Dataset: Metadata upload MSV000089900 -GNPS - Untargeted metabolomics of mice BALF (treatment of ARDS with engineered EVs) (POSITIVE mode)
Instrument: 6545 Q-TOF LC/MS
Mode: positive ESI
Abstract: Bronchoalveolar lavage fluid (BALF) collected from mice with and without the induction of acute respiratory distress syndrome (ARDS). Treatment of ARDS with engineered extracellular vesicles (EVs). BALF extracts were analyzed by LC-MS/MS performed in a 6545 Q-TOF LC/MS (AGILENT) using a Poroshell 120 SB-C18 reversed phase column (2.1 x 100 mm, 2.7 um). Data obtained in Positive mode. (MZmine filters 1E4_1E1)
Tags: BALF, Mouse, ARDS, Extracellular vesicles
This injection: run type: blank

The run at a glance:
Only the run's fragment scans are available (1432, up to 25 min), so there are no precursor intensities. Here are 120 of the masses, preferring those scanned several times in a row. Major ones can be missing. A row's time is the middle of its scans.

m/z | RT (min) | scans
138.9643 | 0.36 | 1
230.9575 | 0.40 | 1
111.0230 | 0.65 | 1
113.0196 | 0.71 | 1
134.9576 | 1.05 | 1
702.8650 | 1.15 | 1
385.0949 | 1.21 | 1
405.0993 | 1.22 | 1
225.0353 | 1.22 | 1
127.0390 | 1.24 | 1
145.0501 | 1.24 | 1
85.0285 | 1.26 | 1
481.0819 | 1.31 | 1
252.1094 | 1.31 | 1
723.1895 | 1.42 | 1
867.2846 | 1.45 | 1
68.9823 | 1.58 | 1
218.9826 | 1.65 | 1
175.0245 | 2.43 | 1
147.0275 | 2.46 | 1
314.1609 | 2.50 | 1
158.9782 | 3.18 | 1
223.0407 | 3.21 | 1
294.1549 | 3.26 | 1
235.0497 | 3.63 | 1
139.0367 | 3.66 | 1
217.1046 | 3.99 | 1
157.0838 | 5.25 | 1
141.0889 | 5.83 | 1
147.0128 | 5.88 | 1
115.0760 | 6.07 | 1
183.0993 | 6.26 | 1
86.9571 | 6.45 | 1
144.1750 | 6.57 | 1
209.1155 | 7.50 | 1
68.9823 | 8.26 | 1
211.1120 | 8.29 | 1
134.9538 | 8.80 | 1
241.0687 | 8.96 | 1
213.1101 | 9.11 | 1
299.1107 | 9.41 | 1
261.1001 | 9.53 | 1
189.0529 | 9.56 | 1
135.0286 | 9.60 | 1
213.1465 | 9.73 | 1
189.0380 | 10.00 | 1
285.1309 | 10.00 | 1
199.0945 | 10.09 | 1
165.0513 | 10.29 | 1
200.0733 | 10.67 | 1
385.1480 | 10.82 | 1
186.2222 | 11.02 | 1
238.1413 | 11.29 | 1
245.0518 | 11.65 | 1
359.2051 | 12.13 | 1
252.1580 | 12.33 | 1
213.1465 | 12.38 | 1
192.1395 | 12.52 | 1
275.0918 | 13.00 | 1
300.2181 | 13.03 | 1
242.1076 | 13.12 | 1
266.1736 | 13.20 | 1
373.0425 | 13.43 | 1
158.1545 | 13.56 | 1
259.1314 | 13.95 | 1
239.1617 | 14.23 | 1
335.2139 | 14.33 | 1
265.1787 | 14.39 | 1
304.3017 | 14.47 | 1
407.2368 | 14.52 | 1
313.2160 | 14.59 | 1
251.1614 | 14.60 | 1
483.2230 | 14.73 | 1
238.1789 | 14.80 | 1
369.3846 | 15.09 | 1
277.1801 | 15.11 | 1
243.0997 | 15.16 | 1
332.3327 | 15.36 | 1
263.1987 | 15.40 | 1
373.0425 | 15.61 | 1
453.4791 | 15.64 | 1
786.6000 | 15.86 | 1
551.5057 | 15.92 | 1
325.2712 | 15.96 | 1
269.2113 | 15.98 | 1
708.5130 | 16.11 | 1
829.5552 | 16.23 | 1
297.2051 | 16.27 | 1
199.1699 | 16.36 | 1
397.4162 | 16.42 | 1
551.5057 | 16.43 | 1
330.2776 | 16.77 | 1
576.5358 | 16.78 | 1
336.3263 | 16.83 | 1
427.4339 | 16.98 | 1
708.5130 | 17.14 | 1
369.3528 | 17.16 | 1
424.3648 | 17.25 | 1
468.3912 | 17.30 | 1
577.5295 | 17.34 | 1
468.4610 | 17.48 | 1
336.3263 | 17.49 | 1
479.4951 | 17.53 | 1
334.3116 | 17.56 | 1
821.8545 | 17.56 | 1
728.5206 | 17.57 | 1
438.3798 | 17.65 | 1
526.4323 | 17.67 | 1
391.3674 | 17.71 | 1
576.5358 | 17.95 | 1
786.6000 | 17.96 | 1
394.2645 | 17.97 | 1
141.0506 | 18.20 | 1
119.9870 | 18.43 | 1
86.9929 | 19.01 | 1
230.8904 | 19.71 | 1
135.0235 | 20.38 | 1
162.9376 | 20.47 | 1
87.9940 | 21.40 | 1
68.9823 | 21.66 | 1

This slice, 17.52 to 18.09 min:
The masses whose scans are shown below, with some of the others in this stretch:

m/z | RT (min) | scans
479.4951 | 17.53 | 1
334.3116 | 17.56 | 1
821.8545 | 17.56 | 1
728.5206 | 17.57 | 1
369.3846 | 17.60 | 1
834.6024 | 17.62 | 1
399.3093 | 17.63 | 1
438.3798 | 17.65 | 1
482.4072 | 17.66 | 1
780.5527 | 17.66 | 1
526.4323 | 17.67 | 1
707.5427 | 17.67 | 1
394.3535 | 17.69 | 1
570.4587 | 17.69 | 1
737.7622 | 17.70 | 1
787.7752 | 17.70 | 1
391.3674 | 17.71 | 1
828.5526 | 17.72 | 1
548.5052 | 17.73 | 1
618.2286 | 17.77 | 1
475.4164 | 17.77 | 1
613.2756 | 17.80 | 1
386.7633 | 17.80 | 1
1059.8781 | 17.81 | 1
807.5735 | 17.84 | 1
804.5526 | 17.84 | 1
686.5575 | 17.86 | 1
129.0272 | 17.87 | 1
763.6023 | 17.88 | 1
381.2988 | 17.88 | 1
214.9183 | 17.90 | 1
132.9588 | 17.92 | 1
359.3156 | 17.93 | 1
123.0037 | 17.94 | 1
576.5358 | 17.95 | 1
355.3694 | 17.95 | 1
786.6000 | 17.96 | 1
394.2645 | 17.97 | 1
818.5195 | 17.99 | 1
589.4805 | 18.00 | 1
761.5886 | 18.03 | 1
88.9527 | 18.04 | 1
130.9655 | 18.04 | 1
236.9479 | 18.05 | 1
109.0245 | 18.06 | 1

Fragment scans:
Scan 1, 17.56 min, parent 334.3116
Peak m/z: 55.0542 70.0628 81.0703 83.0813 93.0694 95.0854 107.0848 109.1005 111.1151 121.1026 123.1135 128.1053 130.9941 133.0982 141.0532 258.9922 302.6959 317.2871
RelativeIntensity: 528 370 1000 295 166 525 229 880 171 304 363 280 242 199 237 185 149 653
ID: Ion formula C22H40NO+; adduct and structure open. Confidence 0.98.
Assigned peaks:
55.0542 = C4H7+
81.0703 = C6H9+
93.0694 = C7H9+
95.0854 = C7H11+
107.0848 = C8H11+
109.1005 = C8H13+
121.1026 = C9H13+
317.2871 = C22H37O+

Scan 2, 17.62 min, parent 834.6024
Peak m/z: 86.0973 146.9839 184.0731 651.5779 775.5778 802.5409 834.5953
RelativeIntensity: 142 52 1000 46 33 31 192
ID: Lipid PC 40:6 (C48H84NO8P, [M+H]+); chains and positions are not fixed. Confidence 0.91.
Assigned peaks:
86.0973 = C5H12N+
146.9839 = C4H4O4P+
184.0731 = C5H15NO4P+
834.5953 = precursor

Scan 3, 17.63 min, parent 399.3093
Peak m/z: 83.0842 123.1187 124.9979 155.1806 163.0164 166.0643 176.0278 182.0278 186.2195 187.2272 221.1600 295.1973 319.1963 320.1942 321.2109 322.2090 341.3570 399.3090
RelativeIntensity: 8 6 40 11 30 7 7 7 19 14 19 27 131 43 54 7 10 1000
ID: Ion formula C21H44NaO5+; adduct and structure open. Another ion of the same compound would help confirm this.

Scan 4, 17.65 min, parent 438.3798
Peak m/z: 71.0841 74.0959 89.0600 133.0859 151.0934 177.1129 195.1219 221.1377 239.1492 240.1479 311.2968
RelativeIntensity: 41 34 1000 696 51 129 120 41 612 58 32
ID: Likely formula C23H48O6 ([M+NH4]+, ion C23H52NO6+). Confidence 0.88. Class: Organooxygen compounds.
Assigned peaks:
71.0841 = C5H11+
195.1219 = C8H19O5+
239.1492 = C10H23O6+
Structure candidates for C23H48O6 [M+NH4]+, most likely first:
2-[2-[2-[2-(2-tridecoxyethoxy)ethoxy]ethoxy]ethoxy]ethanol, CCCCCCCCCCCCCOCCOCCOCCOCCOCCO 20%
CCCCCCCCCCCC(C)OCCOCCOCCOCCOCCO (in silico) 11%
something else 69%

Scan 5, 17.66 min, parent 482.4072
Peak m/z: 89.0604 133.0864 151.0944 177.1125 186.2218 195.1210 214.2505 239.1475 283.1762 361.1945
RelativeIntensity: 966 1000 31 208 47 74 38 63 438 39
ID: Likely formula C25H52O7 ([M+NH4]+, ion C25H56NO7+). Confidence 0.81.
Assigned peaks:
186.2218 = C12H28N+
239.1475 = C10H23O6+
283.1762 = C12H27O7+
Structure candidates for C25H52O7 [M+NH4]+, most likely first:
CCCCCCCCCCCCCOCCOCCOCCOCCOCCOCCO 13%
CCCCCCCCCCCC(C)OCCOCCOCCOCCOCCOCCO (in silico) 7%
something else 80%

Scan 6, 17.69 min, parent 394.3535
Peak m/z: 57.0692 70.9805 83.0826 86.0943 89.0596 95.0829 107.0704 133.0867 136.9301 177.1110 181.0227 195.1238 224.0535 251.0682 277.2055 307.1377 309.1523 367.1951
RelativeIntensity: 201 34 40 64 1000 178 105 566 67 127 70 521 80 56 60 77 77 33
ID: Likely formula C21H44O5 ([M+NH4]+, ion C21H48NO5+). Confidence 0.93. Class: Organooxygen compounds.
Assigned peaks:
57.0692 = C4H9+
107.0704 = C4H11O3+
195.1238 = C8H19O5+
Structure candidates for C21H44O5 [M+NH4]+, most likely first:
2-[2-[2-(2-tridecoxyethoxy)ethoxy]ethoxy]ethanol, CCCCCCCCCCCCCOCCOCCOCCOCCO 13%
2-[2-[2-(2-tridecan-7-yloxyethoxy)ethoxy]ethoxy]ethanol, CCCCCCC(CCCCCC)OCCOCCOCCOCCO 6%
CCCCCCCCCCCC(C)OCCOCCOCCOCCO (in silico) 4%
something else 77%

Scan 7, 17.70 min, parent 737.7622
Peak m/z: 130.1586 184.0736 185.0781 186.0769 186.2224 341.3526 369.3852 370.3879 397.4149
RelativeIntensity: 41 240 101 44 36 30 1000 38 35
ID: Tentative composition C46H97N4O2+. Confidence 0.78.
Assigned peaks:
130.1586 = C8H20N+
369.3852 = C23H49N2O+

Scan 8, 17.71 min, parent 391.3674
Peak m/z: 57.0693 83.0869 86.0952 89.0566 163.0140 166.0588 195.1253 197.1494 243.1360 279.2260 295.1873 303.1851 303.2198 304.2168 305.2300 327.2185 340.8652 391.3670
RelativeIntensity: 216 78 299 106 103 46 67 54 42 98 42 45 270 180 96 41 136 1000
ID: Ion formula C23H48N2NaO+; adduct and structure open. Another ion of the same compound would help confirm this.

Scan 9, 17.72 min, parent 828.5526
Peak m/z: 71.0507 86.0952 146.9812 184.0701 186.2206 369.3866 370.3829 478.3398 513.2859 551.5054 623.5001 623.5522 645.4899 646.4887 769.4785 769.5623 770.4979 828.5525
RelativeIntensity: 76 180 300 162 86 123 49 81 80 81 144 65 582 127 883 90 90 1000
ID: Tentative composition C46H80NNaO8P+. Confidence 0.66. Class: Glycerophospholipids.
Assigned peaks:
71.0507 = C4H7O+
86.0952 = C5H12N+
146.9812 = C2H5NaO4P+
186.2206 = C12H28N+
769.4785 = C43H71NaO8P+
828.5525 = precursor

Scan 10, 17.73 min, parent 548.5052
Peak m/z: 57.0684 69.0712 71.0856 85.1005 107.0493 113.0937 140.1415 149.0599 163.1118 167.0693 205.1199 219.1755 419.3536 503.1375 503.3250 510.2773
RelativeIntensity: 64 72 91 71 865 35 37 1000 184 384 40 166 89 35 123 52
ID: [M+NH4]+ of C35H62O3; probably Irganox 1076, CCCCCCCCCCCCCCCCCCOC(=O)CCc1cc(C(C)(C)C)c(O)c(C(C)(C)C)c1 or a near isomer. Confidence 0.80. Class: Fatty Acyls.
Assigned peaks:
57.0684 = C4H9+
69.0712 = C5H9+
71.0856 = C5H11+
85.1005 = C6H13+
107.0493 = C7H7O+
149.0599 = C9H9O2+
163.1118 = C11H15O+
167.0693 = C9H11O3+
219.1755 = C15H23O+
419.3536 = C27H47O3+

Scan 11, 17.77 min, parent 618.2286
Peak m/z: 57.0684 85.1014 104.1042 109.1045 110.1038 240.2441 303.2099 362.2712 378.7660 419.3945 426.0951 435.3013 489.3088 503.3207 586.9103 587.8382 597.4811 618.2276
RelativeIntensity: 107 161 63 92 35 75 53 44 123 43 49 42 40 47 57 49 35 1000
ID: Formula: undetermined. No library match.

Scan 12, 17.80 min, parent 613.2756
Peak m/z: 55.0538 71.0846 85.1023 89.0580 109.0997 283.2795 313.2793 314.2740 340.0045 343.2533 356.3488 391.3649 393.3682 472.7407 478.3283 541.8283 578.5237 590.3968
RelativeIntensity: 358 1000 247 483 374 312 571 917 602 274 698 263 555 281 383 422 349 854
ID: Formula: undetermined. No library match.

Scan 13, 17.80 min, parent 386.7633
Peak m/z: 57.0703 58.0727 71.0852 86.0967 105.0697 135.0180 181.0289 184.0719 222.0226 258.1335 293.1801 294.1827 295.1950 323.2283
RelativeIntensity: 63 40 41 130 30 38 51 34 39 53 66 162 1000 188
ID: Formula: undetermined. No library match.

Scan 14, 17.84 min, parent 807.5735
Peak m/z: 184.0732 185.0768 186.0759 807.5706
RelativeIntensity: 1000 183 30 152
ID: Probably PC 38:6, C46H80NO8P, as [M+H]+. What was isolated is the M+1 isotope of that ion. Confidence 0.78.

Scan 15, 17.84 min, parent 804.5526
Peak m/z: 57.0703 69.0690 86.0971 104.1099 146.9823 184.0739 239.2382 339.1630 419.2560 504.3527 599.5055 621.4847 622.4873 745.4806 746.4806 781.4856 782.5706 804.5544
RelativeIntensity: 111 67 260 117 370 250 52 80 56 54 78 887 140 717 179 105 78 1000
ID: Probably PC 36:4, C44H80NO8P, as [M+Na]+. Confidence 0.82.
Assigned peaks:
57.0703 = C4H9+
69.0690 = C5H9+
86.0971 = C5H12N+
146.9823 = C2H5NaO4P+
239.2382 = C16H31O+
745.4806 = C41H71NaO8P+
746.4806 = C40H70NNaO8P+
804.5544 = precursor

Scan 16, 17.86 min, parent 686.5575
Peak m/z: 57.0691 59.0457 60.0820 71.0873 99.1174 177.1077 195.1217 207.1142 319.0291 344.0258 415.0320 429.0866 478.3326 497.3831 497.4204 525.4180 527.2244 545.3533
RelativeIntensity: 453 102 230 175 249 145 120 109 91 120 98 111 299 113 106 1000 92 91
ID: Tentative composition C39H76NO8+. Confidence 0.57.
Assigned peaks:
57.0691 = C4H9+
60.0820 = C3H10N+
71.0873 = C5H11+
99.1174 = C7H15+
195.1217 = C8H19O5+
497.3831 = C29H53O6+
497.4204 = C30H57O5+
525.4180 = C31H57O6+

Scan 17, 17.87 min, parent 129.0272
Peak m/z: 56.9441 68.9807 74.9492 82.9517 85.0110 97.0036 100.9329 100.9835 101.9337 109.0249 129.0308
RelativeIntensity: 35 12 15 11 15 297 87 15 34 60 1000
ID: Reads as inorganic or metal-containing ion. A better scan would help confirm this. Confidence 0.57.

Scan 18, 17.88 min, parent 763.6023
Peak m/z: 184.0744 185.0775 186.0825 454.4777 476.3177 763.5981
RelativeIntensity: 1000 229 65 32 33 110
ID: Tentative composition C41H84N2O8P+. Confidence 0.68.

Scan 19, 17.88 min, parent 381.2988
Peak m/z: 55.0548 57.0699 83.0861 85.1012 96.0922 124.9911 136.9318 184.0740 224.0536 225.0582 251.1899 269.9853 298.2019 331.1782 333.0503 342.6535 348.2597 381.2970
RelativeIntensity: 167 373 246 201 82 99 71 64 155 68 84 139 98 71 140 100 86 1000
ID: Ion formula C21H42NaO4+; adduct and structure open. Another ion of the same compound would help confirm this.

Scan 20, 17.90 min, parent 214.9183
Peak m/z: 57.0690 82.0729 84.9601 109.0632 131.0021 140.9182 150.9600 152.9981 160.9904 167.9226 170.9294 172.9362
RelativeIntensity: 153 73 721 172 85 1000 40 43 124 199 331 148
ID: Reads as inorganic or metal-containing ion. Confidence 0.80.

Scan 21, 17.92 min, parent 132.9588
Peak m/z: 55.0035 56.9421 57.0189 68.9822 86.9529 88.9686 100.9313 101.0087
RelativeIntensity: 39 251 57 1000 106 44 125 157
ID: Reads as inorganic or metal-containing ion. Confidence 0.80.

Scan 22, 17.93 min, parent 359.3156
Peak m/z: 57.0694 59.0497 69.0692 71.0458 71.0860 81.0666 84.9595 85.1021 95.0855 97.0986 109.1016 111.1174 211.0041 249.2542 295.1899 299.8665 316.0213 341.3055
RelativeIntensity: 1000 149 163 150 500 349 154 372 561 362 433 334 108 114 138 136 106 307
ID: Level 3: C21H42O4 | [M+H]+ | MG 18:0 or isomer.
Assigned peaks:
57.0694 = C4H9+
69.0692 = C5H9+
71.0860 = C5H11+
85.1021 = C6H13+
95.0855 = C7H11+
109.1016 = C8H13+
111.1174 = C8H15+
341.3055 = C21H41O3+

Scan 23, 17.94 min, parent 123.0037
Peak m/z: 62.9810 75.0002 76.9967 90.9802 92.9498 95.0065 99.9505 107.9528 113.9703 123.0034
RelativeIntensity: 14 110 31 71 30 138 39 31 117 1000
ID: Reads as inorganic or metal-containing ion. A better scan would help confirm this. Confidence 0.73.

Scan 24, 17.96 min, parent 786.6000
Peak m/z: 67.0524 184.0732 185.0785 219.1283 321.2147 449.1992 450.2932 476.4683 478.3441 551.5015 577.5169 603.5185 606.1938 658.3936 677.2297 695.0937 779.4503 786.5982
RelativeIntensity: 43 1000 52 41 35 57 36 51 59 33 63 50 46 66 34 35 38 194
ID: Fragments are those of a phosphatidylcholine. Mass fits PC 36:2, C44H84NO8P, as [M+H]+.
Assigned peaks:
184.0732 = C5H15NO4P+
786.5982 = precursor

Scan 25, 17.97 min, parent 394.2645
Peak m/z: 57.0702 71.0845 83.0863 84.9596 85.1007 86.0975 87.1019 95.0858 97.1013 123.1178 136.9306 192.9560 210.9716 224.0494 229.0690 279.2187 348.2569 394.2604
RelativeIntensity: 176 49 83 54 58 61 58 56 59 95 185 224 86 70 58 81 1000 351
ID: Losses from the precursor: CH2O2 to 348.2569. Candidate ion formulas, none certain: C19H40NO5S+, score 0.52. If right, neutral C19H39NO5S, [M+H]+. Under C19H40NO5S+: assigned product ions: 348.2569 C18H38NO3S+, 279.2187 C14H31O5+, 123.1178 C9H15+, 97.1013 C7H13+, 95.0858 C7H11+, 86.0975 C5H12N+, 85.1007 C6H13+, 83.0863 C6H11+, 71.0845 C5H11+, 57.0702 C4H9+. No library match.

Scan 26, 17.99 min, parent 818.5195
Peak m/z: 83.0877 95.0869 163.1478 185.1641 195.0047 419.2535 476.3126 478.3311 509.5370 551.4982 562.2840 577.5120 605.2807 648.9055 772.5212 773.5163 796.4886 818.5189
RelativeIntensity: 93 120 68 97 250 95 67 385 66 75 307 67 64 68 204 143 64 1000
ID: Losses from the precursor: CH2O2 to 772.5212. Formula: undetermined. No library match.

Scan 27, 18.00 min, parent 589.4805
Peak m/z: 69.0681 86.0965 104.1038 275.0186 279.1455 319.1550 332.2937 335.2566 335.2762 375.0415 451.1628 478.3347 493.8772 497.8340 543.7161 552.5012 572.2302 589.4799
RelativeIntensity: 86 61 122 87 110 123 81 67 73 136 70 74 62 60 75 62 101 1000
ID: Formula: undetermined. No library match.

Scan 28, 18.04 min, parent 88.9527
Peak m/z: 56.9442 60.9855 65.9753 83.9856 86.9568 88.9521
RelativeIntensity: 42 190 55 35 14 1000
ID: Reads as inorganic or metal-containing ion. Confidence 0.80.

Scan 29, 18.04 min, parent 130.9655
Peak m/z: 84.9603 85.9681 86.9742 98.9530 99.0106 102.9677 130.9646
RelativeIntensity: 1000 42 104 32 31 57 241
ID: Reads as inorganic or metal-containing ion. A better scan would help confirm this. Confidence 0.72.

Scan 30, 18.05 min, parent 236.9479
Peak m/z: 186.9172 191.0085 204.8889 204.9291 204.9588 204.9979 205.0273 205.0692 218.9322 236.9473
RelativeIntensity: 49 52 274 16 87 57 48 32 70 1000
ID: Reads as inorganic or metal-containing ion. Confidence 0.80.

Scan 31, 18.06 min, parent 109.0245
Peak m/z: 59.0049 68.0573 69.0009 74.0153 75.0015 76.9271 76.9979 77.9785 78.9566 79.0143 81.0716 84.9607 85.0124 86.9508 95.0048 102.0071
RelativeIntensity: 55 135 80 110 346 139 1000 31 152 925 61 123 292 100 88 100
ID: Losses from the precursor: CH2O to 79.0143, CH4O to 76.9979. Formula: undetermined. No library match.

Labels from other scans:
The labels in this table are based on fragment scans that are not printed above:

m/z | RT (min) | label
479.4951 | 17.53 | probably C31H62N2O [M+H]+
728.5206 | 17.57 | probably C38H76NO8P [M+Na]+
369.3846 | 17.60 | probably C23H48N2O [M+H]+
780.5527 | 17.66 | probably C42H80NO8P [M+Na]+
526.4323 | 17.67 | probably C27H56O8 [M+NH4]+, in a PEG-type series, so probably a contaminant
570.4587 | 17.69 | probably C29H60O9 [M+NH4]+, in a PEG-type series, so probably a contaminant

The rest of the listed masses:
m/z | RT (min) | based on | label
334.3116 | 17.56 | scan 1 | C22H40NO+
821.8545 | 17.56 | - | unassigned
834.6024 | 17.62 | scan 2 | PC 40:6, C48H84NO8P [M+H]+
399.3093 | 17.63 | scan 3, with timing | probably [M+Na]+ of the molecule that gives 394.3535 (C21H44O5), in a PEG-type series, so probably a contaminant
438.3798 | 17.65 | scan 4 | probably C23H48O6 [M+NH4]+, in a PEG-type series, so probably a contaminant
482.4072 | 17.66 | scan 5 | probably C25H52O7 [M+NH4]+, in a PEG-type series, so probably a contaminant
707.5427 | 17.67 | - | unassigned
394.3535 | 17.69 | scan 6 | probably C21H44O5 [M+NH4]+, in a PEG-type series, so probably a contaminant
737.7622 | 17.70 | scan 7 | tentatively C46H97N4O2+
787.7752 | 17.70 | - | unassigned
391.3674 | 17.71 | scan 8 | probably C23H48N2NaO+
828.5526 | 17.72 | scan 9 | tentatively C46H80NNaO8P+
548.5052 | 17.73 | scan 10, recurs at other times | likely Irganox 1076 or an isomer, C35H62O3 [M+NH4]+, usually a lab contaminant (perhaps background, or a peak's tail)
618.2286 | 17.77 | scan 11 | unassigned
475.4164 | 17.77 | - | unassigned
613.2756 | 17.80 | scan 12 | unassigned
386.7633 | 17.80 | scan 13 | unassigned
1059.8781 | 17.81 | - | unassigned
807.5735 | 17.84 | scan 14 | perhaps an isotope peak of C46H81NO8P+
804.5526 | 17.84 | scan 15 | likely PC 36:4, C44H80NO8P [M+Na]+
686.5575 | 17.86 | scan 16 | tentatively C39H76NO8+
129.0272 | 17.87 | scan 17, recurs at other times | probably an inorganic or metal-containing ion (perhaps background, or a peak's tail)
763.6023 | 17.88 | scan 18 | tentatively C41H84N2O8P+
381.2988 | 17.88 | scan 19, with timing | probably [M+Na]+ of the molecule that gives 359.3156 (tentatively MG 18:0 or an isomer)
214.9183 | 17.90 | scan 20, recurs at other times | probably an inorganic or metal-containing ion (perhaps background, or a peak's tail)
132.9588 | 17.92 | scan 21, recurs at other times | probably an inorganic or metal-containing ion (perhaps background, or a peak's tail)
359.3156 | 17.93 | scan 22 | tentatively MG 18:0 or an isomer, C21H42O4 [M+H]+
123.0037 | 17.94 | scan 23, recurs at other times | probably an inorganic or metal-containing ion (perhaps background, or a peak's tail)
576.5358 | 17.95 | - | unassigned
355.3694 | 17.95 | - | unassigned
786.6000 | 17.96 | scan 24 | PC 36:2, C44H84NO8P [M+H]+
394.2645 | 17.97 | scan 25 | unassigned
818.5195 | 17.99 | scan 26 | unassigned
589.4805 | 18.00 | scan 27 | unassigned
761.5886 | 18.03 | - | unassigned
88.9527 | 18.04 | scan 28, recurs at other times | probably an inorganic or metal-containing ion (perhaps background, or a peak's tail)
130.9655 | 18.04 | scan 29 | probably an inorganic or metal-containing ion
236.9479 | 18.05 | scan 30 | probably an inorganic or metal-containing ion
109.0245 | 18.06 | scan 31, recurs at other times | unassigned (perhaps background, or a peak's tail)

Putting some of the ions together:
- At 17.69 min, 2 masses probably come from one molecule, C21H44O5, in a PEG-type series, so probably a contaminant: 394.3535 [M+NH4]+ and 399.3093 [M+Na]+.
- At 17.93 min, 2 masses probably come from one molecule, tentatively MG 18:0 or an isomer (C21H42O4): 359.3156 [M+H]+ and 381.2988 [M+Na]+.